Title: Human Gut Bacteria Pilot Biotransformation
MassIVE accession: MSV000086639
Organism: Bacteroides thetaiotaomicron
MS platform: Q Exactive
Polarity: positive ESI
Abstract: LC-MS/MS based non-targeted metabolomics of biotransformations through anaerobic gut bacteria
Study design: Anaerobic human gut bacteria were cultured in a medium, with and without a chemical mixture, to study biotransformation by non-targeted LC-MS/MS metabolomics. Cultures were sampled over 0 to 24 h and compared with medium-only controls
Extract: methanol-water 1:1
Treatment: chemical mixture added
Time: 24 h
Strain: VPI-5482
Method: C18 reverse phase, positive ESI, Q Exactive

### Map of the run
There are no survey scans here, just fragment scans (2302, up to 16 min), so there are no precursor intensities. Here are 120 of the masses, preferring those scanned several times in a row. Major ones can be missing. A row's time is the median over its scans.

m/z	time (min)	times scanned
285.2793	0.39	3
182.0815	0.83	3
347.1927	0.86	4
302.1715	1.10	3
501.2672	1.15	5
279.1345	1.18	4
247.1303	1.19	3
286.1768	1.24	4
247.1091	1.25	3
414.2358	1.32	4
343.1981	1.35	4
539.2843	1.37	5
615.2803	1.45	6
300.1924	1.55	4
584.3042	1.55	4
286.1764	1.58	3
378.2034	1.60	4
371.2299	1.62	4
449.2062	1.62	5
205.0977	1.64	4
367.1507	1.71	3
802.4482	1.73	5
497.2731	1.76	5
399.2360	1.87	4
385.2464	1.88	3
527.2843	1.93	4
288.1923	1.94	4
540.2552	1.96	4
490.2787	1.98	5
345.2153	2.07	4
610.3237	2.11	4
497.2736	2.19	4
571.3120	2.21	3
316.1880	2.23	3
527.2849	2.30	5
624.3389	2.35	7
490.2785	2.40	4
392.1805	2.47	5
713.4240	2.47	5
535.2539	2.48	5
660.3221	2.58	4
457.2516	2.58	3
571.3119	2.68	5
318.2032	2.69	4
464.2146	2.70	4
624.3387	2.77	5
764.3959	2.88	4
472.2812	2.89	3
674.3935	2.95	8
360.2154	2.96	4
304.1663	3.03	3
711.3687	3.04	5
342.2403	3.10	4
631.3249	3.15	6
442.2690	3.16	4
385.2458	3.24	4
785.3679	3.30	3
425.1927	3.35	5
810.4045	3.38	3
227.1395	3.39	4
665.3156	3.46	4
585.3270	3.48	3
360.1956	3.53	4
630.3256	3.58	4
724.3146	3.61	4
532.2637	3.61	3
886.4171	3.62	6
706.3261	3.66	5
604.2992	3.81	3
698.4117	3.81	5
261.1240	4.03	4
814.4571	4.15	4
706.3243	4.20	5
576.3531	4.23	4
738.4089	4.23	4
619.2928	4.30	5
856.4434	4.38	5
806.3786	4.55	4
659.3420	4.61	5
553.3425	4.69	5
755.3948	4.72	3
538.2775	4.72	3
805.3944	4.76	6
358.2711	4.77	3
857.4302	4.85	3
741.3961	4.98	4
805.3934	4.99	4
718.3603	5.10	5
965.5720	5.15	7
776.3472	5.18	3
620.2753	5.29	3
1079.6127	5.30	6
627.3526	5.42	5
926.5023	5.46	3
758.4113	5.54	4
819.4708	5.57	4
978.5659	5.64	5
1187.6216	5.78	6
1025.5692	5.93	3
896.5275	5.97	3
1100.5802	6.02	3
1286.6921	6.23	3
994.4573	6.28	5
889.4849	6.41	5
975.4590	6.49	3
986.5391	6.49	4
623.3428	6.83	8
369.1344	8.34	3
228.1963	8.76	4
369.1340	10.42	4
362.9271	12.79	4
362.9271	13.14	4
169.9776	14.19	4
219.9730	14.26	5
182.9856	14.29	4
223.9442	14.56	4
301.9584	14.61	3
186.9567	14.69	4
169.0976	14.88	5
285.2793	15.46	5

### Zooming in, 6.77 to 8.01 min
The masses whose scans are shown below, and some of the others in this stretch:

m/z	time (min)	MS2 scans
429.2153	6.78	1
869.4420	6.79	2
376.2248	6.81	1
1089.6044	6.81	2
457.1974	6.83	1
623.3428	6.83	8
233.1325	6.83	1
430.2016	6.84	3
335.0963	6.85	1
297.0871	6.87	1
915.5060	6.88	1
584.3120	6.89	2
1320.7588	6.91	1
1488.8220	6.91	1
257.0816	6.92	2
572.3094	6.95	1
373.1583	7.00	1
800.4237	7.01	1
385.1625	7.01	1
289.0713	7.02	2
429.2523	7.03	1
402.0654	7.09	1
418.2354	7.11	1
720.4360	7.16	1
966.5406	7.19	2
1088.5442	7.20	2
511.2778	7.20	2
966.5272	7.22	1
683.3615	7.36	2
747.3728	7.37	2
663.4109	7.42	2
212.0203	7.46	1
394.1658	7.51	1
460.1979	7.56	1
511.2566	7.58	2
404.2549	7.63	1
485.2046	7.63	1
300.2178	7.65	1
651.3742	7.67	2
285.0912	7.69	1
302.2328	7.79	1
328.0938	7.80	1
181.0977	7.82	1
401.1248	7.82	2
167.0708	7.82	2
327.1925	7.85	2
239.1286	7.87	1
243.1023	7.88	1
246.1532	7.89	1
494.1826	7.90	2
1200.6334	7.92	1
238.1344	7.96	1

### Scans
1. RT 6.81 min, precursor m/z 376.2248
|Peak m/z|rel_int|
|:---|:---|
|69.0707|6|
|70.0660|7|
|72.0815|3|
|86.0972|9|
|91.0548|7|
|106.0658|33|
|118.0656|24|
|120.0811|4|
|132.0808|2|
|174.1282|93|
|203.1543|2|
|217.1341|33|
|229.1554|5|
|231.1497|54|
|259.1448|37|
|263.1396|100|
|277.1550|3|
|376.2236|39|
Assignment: Tentative composition C20H30N3O4+. Estimated probability 0.88.
Assigned peaks:
  376.2236 = precursor
  263.1396 = C14H19N2O3+
  259.1448 = C15H19N2O2+
  231.1497 = C14H19N2O+
  229.1554 = C11H21N2O3+
  217.1341 = C13H17N2O+
  174.1282 = C12H16N+
  120.0811 = C8H10N+
  118.0656 = C8H8N+
  106.0658 = C7H8N+
  91.0548 = C7H7+
  86.0972 = C5H12N+
  70.0660 = C4H8N+
  69.0707 = C5H9+

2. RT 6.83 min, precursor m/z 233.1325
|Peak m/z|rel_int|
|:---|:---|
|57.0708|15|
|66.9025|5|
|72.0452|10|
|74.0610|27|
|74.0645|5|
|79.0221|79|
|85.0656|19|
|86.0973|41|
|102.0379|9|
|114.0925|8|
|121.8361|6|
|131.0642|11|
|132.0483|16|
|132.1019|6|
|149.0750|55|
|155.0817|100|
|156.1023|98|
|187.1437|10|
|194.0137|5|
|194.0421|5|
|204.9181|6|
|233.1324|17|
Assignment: C10H21N2O2S+; most likely C10H20N2O2S as [M+H]+. No structure assigned. Estimated probability 0.79.
Assigned peaks:
  233.1324 = precursor
  156.1023 = C8H14NO2+
  155.0817 = C7H11N2O2+
  149.0750 = C5H13N2OS+
  132.1019 = C6H14NO2+
  132.0483 = C5H10NOS+
  131.0642 = C5H11N2S+
  114.0925 = C6H12NO+
  102.0379 = C4H8NS+
  86.0973 = C5H12N+
  85.0656 = C5H9O+
  79.0221 = C2H7OS+
  74.0610 = C3H8NO+
  72.0452 = C3H6NO+
  57.0708 = C4H9+

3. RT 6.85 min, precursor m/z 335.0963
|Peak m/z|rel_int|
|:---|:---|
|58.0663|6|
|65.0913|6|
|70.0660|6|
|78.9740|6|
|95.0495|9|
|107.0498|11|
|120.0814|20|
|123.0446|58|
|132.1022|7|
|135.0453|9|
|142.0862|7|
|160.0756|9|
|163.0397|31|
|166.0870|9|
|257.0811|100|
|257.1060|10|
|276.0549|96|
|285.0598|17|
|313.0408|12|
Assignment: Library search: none. No formula scored well. Fragments with one fitting formula: 132.1022 C6H14NO2+, 123.0446 C7H7O2+, 120.0814 C8H10N+, 107.0498 C7H7O+, 95.0495 C6H7O+, 70.0660 C4H8N+.

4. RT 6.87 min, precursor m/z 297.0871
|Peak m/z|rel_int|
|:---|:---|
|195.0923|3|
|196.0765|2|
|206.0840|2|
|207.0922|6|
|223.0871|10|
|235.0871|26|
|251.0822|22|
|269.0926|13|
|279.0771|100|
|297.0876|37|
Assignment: C16H13N2O4+; most likely C16H12N2O4 as [M+H]+. No structure assigned. Estimated probability 0.90.
Assigned peaks:
  297.0876 = precursor
  279.0771 = C16H11N2O3+
  269.0926 = C15H13N2O3+
  251.0822 = C15H11N2O2+
  235.0871 = C15H11N2O+
  223.0871 = C14H11N2O+
  207.0922 = C14H11N2+

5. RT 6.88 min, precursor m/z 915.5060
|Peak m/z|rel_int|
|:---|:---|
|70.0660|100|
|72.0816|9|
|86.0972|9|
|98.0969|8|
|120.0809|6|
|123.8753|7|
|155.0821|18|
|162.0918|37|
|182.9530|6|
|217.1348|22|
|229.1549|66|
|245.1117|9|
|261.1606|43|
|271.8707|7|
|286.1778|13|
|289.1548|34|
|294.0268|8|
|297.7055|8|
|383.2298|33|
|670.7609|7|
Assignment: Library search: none. No formula scored well. Fragments with one fitting formula: 155.0821 C7H11N2O2+, 120.0809 C8H10N+, 98.0969 C6H12N+, 86.0972 C5H12N+, 72.0816 C4H10N+, 70.0660 C4H8N+.

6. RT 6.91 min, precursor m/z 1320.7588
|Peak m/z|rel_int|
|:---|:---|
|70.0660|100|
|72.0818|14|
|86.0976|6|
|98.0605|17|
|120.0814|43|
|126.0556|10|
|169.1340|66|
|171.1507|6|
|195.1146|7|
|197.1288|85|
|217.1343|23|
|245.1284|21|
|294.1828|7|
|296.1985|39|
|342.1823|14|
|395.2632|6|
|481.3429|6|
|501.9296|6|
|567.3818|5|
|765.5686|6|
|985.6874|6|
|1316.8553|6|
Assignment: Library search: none. No formula scored well. Fragments with one fitting formula: 169.1340 C9H17N2O+, 126.0556 C6H8NO2+, 120.0814 C8H10N+, 98.0605 C5H8NO+, 70.0660 C4H8N+.

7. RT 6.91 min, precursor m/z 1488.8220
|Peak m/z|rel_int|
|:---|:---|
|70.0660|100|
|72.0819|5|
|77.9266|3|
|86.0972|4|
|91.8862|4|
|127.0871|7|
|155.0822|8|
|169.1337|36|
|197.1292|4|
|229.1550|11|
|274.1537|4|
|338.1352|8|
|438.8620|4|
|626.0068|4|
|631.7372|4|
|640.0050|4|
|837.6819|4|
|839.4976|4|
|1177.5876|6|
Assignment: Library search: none. No formula scored well. Fragments with one fitting formula: 155.0822 C7H11N2O2+, 127.0871 C6H11N2O+, 70.0660 C4H8N+.

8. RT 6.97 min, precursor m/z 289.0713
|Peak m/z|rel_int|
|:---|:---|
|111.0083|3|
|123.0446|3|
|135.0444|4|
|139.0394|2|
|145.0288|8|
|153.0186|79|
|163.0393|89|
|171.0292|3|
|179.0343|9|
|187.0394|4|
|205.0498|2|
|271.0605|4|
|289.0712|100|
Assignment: [M+H]+ of C15H12O6; probably Eriodictyol, O=C1CC(c2ccc(O)c(O)c2)Oc2cc(O)cc(O)c21 or a near isomer. Estimated probability 0.89.
Ranked candidates for C15H12O6 [M+H]+:
  47% Eriodictyol, O=C1CC(c2ccc(O)c(O)c2)Oc2cc(O)cc(O)c21
  22% 2',3,4,4',6'-pentahydroxychalcone, O=C(C=Cc1ccc(O)c(O)c1)c1c(O)cc(O)cc1O
  31% none of these
Assigned peaks:
  289.0712 = precursor
  179.0343 = C9H7O4+
  163.0393 = C9H7O3+
  153.0186 = C7H5O4+
  145.0288 = C9H5O2+
  135.0444 = C8H7O2+

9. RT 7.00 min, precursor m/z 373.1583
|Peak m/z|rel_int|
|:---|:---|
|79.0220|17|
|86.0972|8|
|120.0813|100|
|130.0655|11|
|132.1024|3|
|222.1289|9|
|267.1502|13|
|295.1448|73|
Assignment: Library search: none. Formula candidates: C20H25N2O3S+, score 0.49. Fragments with one fitting formula: 130.0655 C9H8N+, 120.0813 C8H10N+, 86.0972 C5H12N+.

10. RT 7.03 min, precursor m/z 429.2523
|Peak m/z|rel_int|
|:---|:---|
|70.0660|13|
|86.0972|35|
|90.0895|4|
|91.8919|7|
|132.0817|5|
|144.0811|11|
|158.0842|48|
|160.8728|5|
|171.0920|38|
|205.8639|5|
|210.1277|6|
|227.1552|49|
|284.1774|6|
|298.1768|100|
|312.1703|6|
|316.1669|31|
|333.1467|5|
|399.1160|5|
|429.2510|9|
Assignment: C23H33N4O4+; most likely C23H32N4O4 as [M+H]+. No structure assigned. Estimated probability 0.81.
Assigned peaks:
  429.2510 = precursor
  316.1669 = C17H22N3O3+
  298.1768 = C14H24N3O4+
  284.1774 = C17H22N3O+
  227.1552 = C15H19N2+
  210.1277 = C15H16N+
  171.0920 = C11H11N2+
  158.0842 = C10H10N2+•
  144.0811 = C10H10N+
  132.0817 = C9H10N+
  86.0972 = C5H12N+
  70.0660 = C4H8N+

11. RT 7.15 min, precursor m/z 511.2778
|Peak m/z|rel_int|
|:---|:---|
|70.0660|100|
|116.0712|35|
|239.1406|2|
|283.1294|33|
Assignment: C24H39N4O8+; most likely C24H38N4O8 as [M+H]+. No structure assigned. This scan alone may not settle the call. Estimated probability 0.85.
Assigned peaks:
  283.1294 = C13H19N2O5+
  116.0712 = C5H10NO2+
  70.0660 = C4H8N+

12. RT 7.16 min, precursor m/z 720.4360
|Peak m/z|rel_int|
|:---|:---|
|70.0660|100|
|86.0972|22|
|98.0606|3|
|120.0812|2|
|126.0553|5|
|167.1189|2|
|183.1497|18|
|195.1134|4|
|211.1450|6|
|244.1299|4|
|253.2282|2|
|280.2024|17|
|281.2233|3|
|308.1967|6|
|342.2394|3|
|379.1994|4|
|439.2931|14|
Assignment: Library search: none. No formula scored well. Fragments with one fitting formula: 126.0553 C6H8NO2+, 86.0972 C5H12N+, 70.0660 C4H8N+.

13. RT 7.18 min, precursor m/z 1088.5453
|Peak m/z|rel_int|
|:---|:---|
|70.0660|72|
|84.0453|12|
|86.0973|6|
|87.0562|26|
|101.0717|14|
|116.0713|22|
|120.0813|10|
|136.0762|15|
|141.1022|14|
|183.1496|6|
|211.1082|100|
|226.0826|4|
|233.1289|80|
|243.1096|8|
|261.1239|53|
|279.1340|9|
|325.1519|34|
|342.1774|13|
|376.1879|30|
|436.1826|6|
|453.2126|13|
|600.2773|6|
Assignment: Tentative composition C53H74N11O14+. Estimated probability 0.58.
Assigned peaks:
  279.1340 = C14H19N2O4+
  261.1239 = C14H17N2O3+
  243.1096 = C9H15N4O4+
  233.1289 = C13H17N2O2+
  211.1082 = C10H15N2O3+
  183.1496 = C10H19N2O+
  141.1022 = C7H13N2O+
  136.0762 = C8H10NO+
  120.0813 = C8H10N+
  116.0713 = C5H10NO2+
  101.0717 = C4H9N2O+
  87.0562 = C3H7N2O+
  86.0973 = C5H12N+
  84.0453 = C4H6NO+
  70.0660 = C4H8N+

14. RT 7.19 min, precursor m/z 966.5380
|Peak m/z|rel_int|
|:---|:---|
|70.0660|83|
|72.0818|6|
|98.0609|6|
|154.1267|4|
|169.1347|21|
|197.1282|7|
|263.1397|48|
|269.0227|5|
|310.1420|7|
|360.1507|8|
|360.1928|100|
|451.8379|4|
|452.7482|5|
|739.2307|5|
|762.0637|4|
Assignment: C48H72N9O12+; most likely C48H71N9O12 as [M+H]+. No structure assigned. Estimated probability 0.74.
Assigned peaks:
  263.1397 = C14H19N2O3+
  169.1347 = C9H17N2O+
  98.0609 = C5H8NO+
  72.0818 = C4H10N+
  70.0660 = C4H8N+

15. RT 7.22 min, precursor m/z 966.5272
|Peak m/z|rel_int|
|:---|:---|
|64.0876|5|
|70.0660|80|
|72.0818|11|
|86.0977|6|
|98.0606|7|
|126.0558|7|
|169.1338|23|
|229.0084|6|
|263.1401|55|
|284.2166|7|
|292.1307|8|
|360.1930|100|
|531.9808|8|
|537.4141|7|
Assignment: C48H72N9O12+; most likely C48H71N9O12 as [M+H]+. No structure assigned. Estimated probability 0.74.
Assigned peaks:
  263.1401 = C14H19N2O3+
  169.1338 = C9H17N2O+
  126.0558 = C6H8NO2+
  98.0606 = C5H8NO+
  86.0977 = C5H12N+
  72.0818 = C4H10N+
  70.0660 = C4H8N+

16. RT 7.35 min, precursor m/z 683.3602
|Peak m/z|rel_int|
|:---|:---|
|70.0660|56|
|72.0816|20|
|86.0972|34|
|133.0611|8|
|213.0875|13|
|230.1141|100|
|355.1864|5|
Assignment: Tentative composition C31H51N6O11+. Estimated probability 0.88.
Assigned peaks:
  230.1141 = C9H16N3O4+
  213.0875 = C9H13N2O4+
  133.0611 = C4H9N2O3+
  86.0972 = C5H12N+
  72.0816 = C4H10N+
  70.0660 = C4H8N+

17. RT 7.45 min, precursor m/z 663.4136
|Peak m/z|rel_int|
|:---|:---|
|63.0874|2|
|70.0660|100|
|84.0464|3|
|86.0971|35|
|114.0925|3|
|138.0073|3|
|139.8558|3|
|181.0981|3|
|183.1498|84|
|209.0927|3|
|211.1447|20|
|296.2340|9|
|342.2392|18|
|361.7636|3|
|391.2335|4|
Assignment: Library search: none. No formula scored well. Fragments with one fitting formula: 86.0971 C5H12N+, 70.0660 C4H8N+.

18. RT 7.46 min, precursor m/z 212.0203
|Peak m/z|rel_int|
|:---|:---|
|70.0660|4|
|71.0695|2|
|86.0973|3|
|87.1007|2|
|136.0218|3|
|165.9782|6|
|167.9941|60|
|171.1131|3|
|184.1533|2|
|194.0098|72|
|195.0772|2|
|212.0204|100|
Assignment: Likely 2-(1,3-benzothiazol-2-ylsulfanyl)ethanol, OCCSc1nc2ccccc2s1 (C9H9NOS2, [M+H]+). Estimated probability 0.79.
Ranked candidates for C9H9NOS2 [M+H]+:
  79% 2-(1,3-benzothiazol-2-ylsulfanyl)ethanol, OCCSc1nc2ccccc2s1
  21% none of these
Assigned peaks:
  212.0204 = precursor
  194.0098 = C9H8NS2+
  167.9941 = C7H6NS2+
  165.9782 = C7H4NS2+

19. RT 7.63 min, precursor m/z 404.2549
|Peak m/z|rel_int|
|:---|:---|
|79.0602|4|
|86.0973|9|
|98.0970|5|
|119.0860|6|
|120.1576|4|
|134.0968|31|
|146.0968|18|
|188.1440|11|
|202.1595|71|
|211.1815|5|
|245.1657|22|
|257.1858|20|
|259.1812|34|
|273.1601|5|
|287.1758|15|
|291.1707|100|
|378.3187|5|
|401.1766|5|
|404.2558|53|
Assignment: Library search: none. Formula candidates: C22H34N3O4+, score 0.60. If right, neutral C22H33N3O4, [M+H]+. Under C22H34N3O4+: assigned ions: 291.1707 C16H23N2O3+, 287.1758 C17H23N2O2+, 273.1601 C16H21N2O2+, 259.1812 C16H23N2O+, 257.1858 C13H25N2O3+, 245.1657 C15H21N2O+, 211.1815 C12H23N2O+, 202.1595 C14H20N+, 188.1440 C13H18N+, 146.0968 C10H12N+, 134.0968 C9H12N+, 119.0860 C9H11+, 98.0970 C6H12N+, 86.0973 C5H12N+.

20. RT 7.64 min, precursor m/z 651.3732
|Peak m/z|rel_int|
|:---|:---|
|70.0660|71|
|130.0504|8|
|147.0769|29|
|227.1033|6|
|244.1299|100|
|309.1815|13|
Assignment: Tentative composition C31H51N6O9+. Estimated probability 0.77.
Assigned peaks:
  309.1815 = C16H25N2O4+
  244.1299 = C10H18N3O4+
  227.1033 = C10H15N2O4+
  147.0769 = C5H11N2O3+
  130.0504 = C5H8NO3+
  70.0660 = C4H8N+

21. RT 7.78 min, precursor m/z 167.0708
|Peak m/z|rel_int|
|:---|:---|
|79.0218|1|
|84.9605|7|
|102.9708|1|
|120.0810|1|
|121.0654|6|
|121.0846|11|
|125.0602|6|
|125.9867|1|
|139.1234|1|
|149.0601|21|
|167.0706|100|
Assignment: [M+H]+ of C9H10O3; best candidate, uncertain: Paeonol, COc1ccc(C(C)=O)c(O)c1. Estimated probability 0.68. Likely class: Organooxygen compounds.
Ranked candidates for C9H10O3 [M+H]+:
  68% Paeonol, COc1ccc(C(C)=O)c(O)c1
  5% 2'-Hydroxy-5'-methoxyacetophenone, COc1ccc(O)c(C(C)=O)c1
  5% COc1cccc(O)c1C(C)=O
  22% none of these
Assigned peaks:
  167.0706 = precursor
  149.0601 = C9H9O2+
  125.0602 = C7H9O2+
  121.0654 = C8H9O+

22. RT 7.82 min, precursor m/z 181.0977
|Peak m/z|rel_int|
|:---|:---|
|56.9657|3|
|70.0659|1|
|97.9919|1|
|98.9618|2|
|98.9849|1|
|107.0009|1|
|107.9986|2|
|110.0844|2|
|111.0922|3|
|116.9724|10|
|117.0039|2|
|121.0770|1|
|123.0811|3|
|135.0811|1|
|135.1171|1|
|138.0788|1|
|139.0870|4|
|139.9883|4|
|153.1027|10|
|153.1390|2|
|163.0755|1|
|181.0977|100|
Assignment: Tentative composition C9H13N2O2+. The call may need more than this one scan.

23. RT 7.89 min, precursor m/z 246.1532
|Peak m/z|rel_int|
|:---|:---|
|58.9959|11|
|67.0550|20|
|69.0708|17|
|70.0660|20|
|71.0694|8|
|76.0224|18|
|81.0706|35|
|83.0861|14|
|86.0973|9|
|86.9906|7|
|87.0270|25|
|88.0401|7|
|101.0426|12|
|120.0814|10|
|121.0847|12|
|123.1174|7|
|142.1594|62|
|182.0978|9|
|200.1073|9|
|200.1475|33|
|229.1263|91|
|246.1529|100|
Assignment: [M+H]+ of C12H23NO2S; best candidate, uncertain: 2-octyl-1,3-thiazolidine-4-carboxylic acid, CCCCCCCCC1NC(C(=O)O)CS1. Estimated probability 0.69.
Ranked candidates for C12H23NO2S [M+H]+:
  69% 2-octyl-1,3-thiazolidine-4-carboxylic acid, CCCCCCCCC1NC(C(=O)O)CS1
  31% none of these
Assigned peaks:
  246.1529 = precursor
  229.1263 = C12H21O2S+
  200.1475 = C11H22NS+
  142.1594 = C9H20N+
  123.1174 = C9H15+
  120.0814 = C8H10N+
  101.0426 = C5H9S+
  88.0401 = C3H6NO2+
  87.0270 = C4H7S+
  86.9906 = C3H3OS+
  86.0973 = C5H12N+
  83.0861 = C6H11+
  81.0706 = C6H9+
  76.0224 = C2H6NS+
  70.0660 = C4H8N+
  69.0708 = C5H9+
  67.0550 = C5H7+
  58.9959 = C2H3S+

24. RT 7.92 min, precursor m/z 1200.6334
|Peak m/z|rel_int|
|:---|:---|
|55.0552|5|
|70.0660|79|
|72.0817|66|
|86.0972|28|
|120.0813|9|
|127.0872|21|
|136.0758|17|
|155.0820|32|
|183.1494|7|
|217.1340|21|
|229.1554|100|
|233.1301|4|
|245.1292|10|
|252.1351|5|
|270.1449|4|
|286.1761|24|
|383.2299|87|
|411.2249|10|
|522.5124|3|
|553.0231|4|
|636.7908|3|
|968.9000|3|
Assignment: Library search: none. No formula scored well. Fragments with one fitting formula: 155.0820 C7H11N2O2+, 127.0872 C6H11N2O+, 120.0813 C8H10N+, 86.0972 C5H12N+, 72.0817 C4H10N+, 70.0660 C4H8N+.

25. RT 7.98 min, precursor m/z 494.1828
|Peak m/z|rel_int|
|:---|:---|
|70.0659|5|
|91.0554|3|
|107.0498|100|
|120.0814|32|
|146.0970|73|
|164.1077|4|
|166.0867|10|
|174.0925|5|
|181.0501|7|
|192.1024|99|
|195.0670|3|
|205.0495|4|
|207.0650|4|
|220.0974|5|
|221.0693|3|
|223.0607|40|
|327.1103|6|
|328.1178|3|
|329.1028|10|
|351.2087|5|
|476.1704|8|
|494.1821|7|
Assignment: C27H28NO8+; most likely C27H27NO8 as [M+H]+. No structure assigned. Estimated probability 0.86.
Assigned peaks:
  494.1821 = precursor
  476.1704 = C27H26NO7+
  329.1028 = C18H17O6+
  223.0607 = C11H11O5+
  220.0974 = C12H14NO3+
  207.0650 = C11H11O4+
  205.0495 = C11H9O4+
  192.1024 = C11H14NO2+
  181.0501 = C9H9O4+
  174.0925 = C11H12NO+
  166.0867 = C9H12NO2+
  146.0970 = C10H12N+
  120.0814 = C8H10N+
  107.0498 = C7H7O+
  70.0659 = C4H8N+

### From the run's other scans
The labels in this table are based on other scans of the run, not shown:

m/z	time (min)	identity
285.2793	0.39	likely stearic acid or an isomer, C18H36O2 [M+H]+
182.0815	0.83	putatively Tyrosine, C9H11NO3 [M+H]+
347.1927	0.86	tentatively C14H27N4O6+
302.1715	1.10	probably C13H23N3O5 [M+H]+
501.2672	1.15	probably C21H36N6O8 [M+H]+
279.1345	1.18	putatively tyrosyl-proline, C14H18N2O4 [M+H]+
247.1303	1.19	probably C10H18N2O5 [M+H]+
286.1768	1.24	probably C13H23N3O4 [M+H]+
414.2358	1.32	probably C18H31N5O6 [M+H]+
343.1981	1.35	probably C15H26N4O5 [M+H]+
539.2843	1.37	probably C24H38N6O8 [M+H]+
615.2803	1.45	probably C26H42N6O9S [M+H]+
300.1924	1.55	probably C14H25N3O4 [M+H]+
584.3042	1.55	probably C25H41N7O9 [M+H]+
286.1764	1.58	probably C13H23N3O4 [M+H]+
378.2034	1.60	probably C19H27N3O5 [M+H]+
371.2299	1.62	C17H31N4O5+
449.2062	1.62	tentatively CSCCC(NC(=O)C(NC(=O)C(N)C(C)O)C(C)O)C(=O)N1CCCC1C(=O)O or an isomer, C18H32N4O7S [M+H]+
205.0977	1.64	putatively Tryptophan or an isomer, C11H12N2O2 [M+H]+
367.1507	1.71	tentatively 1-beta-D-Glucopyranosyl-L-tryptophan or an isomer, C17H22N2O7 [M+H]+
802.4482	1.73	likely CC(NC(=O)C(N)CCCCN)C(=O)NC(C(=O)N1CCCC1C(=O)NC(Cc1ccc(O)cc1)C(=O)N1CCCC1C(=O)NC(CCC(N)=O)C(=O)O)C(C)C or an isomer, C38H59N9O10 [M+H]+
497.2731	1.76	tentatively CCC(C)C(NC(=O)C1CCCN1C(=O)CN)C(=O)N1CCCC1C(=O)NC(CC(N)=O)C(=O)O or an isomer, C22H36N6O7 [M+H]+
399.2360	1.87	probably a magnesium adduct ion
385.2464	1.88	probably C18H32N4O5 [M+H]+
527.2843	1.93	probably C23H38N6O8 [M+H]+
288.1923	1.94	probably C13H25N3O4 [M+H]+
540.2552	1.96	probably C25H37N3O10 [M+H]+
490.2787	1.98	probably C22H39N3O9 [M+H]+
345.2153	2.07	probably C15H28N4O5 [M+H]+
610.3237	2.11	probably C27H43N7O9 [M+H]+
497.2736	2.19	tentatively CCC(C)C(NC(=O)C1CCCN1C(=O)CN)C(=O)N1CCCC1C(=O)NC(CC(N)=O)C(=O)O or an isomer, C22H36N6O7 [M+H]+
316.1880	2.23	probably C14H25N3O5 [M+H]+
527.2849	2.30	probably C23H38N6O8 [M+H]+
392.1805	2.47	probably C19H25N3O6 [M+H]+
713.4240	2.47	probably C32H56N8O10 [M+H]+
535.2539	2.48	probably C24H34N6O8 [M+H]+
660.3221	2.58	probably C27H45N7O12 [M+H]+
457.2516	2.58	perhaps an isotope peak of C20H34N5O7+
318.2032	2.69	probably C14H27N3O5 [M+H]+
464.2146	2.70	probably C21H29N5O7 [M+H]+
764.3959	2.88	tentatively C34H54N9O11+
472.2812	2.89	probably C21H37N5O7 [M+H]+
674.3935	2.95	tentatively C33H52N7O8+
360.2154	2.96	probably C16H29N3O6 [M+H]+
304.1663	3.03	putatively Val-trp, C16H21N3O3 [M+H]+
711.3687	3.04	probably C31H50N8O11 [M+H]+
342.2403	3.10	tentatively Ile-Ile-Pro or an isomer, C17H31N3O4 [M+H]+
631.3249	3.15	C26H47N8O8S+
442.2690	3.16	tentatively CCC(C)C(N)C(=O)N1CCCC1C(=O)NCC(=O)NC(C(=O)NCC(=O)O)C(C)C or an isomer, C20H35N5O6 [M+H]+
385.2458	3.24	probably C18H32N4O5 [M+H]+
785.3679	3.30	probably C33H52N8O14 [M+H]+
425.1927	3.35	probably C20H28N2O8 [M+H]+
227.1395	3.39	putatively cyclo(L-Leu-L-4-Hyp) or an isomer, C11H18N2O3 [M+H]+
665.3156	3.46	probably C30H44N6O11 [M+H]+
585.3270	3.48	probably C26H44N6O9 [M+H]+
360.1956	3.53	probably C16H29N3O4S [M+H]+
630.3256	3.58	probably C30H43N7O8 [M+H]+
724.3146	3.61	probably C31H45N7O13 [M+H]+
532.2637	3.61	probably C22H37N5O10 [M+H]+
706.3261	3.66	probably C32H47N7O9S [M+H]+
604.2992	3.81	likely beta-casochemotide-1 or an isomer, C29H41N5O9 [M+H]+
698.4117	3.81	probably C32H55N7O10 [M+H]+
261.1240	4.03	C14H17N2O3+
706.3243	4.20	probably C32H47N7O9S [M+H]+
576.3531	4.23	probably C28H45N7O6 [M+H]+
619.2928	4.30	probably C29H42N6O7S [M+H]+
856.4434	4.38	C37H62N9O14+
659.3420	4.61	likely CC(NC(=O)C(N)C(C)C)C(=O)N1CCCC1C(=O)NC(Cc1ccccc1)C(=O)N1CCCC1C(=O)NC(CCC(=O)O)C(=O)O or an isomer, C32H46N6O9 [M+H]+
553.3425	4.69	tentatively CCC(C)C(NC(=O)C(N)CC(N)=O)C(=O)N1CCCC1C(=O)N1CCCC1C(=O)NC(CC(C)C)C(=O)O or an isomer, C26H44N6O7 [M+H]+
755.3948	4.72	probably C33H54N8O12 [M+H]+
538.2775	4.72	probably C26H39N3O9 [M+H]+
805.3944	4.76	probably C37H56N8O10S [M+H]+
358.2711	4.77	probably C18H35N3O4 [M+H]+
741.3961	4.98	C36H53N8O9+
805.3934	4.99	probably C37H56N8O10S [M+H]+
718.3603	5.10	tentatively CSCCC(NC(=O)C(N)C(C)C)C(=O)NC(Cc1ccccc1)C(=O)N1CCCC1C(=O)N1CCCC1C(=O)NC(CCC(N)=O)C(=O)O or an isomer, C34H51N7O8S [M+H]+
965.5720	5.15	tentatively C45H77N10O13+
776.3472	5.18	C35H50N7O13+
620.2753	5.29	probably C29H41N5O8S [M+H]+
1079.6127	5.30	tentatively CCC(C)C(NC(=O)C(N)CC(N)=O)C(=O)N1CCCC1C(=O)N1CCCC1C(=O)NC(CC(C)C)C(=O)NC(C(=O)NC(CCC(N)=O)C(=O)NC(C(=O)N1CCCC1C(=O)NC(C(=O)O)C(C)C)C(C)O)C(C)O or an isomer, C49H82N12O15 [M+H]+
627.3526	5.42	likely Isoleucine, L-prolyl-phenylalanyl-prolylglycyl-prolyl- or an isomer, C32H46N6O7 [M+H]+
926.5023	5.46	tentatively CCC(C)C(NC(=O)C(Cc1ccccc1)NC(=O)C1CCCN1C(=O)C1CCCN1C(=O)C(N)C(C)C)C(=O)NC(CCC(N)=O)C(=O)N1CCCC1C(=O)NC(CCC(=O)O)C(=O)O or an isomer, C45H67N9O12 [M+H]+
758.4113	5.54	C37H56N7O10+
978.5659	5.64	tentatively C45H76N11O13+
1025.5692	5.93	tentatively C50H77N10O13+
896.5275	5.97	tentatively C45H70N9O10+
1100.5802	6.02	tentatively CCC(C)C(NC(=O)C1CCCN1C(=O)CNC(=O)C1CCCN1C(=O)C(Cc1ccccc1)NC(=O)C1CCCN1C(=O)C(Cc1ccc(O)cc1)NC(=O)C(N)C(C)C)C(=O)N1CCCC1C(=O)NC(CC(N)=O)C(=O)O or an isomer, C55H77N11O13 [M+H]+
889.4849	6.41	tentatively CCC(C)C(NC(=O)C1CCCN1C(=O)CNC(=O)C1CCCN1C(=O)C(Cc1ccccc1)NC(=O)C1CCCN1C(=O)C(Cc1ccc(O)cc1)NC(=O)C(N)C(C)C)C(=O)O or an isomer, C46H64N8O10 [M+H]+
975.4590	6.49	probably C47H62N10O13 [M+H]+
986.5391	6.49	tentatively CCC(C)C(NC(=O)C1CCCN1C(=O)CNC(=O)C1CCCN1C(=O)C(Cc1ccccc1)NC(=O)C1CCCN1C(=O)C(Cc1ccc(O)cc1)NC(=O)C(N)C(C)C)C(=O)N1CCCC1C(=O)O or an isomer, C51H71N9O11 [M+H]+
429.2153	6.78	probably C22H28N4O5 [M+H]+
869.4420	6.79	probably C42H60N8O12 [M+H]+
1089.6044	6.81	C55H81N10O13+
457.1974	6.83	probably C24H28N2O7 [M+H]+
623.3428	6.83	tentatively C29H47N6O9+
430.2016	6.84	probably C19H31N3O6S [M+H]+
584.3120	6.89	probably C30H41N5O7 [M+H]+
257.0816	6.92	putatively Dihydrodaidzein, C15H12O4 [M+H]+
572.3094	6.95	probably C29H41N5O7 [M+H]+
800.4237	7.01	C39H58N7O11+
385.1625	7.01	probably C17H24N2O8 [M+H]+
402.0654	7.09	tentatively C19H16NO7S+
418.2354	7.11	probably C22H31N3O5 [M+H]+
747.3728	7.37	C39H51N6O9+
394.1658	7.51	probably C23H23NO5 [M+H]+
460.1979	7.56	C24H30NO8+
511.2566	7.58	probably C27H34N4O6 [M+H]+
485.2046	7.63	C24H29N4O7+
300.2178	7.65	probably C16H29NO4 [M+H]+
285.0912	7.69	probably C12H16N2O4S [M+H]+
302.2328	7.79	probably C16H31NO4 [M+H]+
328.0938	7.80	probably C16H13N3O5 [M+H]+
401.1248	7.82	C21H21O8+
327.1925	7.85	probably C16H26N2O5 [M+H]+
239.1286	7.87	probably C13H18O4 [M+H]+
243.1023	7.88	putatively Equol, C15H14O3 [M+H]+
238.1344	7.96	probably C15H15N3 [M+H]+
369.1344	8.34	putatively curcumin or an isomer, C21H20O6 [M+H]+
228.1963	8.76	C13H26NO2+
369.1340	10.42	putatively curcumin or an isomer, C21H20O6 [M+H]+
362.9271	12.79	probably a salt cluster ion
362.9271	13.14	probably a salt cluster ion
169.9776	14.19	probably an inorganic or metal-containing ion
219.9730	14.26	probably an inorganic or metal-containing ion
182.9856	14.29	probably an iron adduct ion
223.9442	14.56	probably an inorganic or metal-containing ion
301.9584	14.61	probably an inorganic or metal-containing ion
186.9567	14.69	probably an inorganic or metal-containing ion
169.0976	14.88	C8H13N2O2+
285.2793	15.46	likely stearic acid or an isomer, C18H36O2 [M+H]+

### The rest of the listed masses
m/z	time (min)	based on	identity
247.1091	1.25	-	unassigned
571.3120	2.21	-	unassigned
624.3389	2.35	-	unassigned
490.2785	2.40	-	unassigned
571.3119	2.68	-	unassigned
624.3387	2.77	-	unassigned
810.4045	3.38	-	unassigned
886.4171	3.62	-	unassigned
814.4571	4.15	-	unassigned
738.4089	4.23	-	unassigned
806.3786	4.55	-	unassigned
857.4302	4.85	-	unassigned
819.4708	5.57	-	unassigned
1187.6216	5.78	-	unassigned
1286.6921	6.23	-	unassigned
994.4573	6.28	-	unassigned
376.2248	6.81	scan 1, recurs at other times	tentatively C20H30N3O4+ (perhaps background, or a peak's tail)
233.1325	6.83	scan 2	probably C10H20N2O2S [M+H]+
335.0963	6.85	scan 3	unassigned
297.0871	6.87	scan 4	probably C16H12N2O4 [M+H]+
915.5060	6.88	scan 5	unassigned
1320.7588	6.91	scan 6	unassigned
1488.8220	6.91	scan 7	unassigned
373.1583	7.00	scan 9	unassigned
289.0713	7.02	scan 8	likely Eriodictyol or an isomer, C15H12O6 [M+H]+
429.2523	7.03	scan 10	probably C23H32N4O4 [M+H]+
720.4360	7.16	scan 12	unassigned
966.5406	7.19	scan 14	probably C48H71N9O12 [M+H]+
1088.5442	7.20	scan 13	tentatively C53H74N11O14+
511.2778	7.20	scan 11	probably C24H38N4O8 [M+H]+
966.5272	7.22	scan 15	probably C48H71N9O12 [M+H]+
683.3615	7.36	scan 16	tentatively C31H51N6O11+
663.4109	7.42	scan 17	unassigned
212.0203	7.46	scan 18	likely 2-(1,3-benzothiazol-2-ylsulfanyl)ethanol, C9H9NOS2 [M+H]+, usually a lab contaminant
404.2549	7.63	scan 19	unassigned
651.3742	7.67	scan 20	tentatively C31H51N6O9+
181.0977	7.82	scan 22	tentatively C9H13N2O2+
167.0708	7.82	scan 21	tentatively Paeonol, C9H10O3 [M+H]+
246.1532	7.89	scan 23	tentatively 2-octyl-1,3-thiazolidine-4-carboxylic acid, C12H23NO2S [M+H]+
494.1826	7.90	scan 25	probably C27H27NO8 [M+H]+
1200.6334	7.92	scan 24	unassigned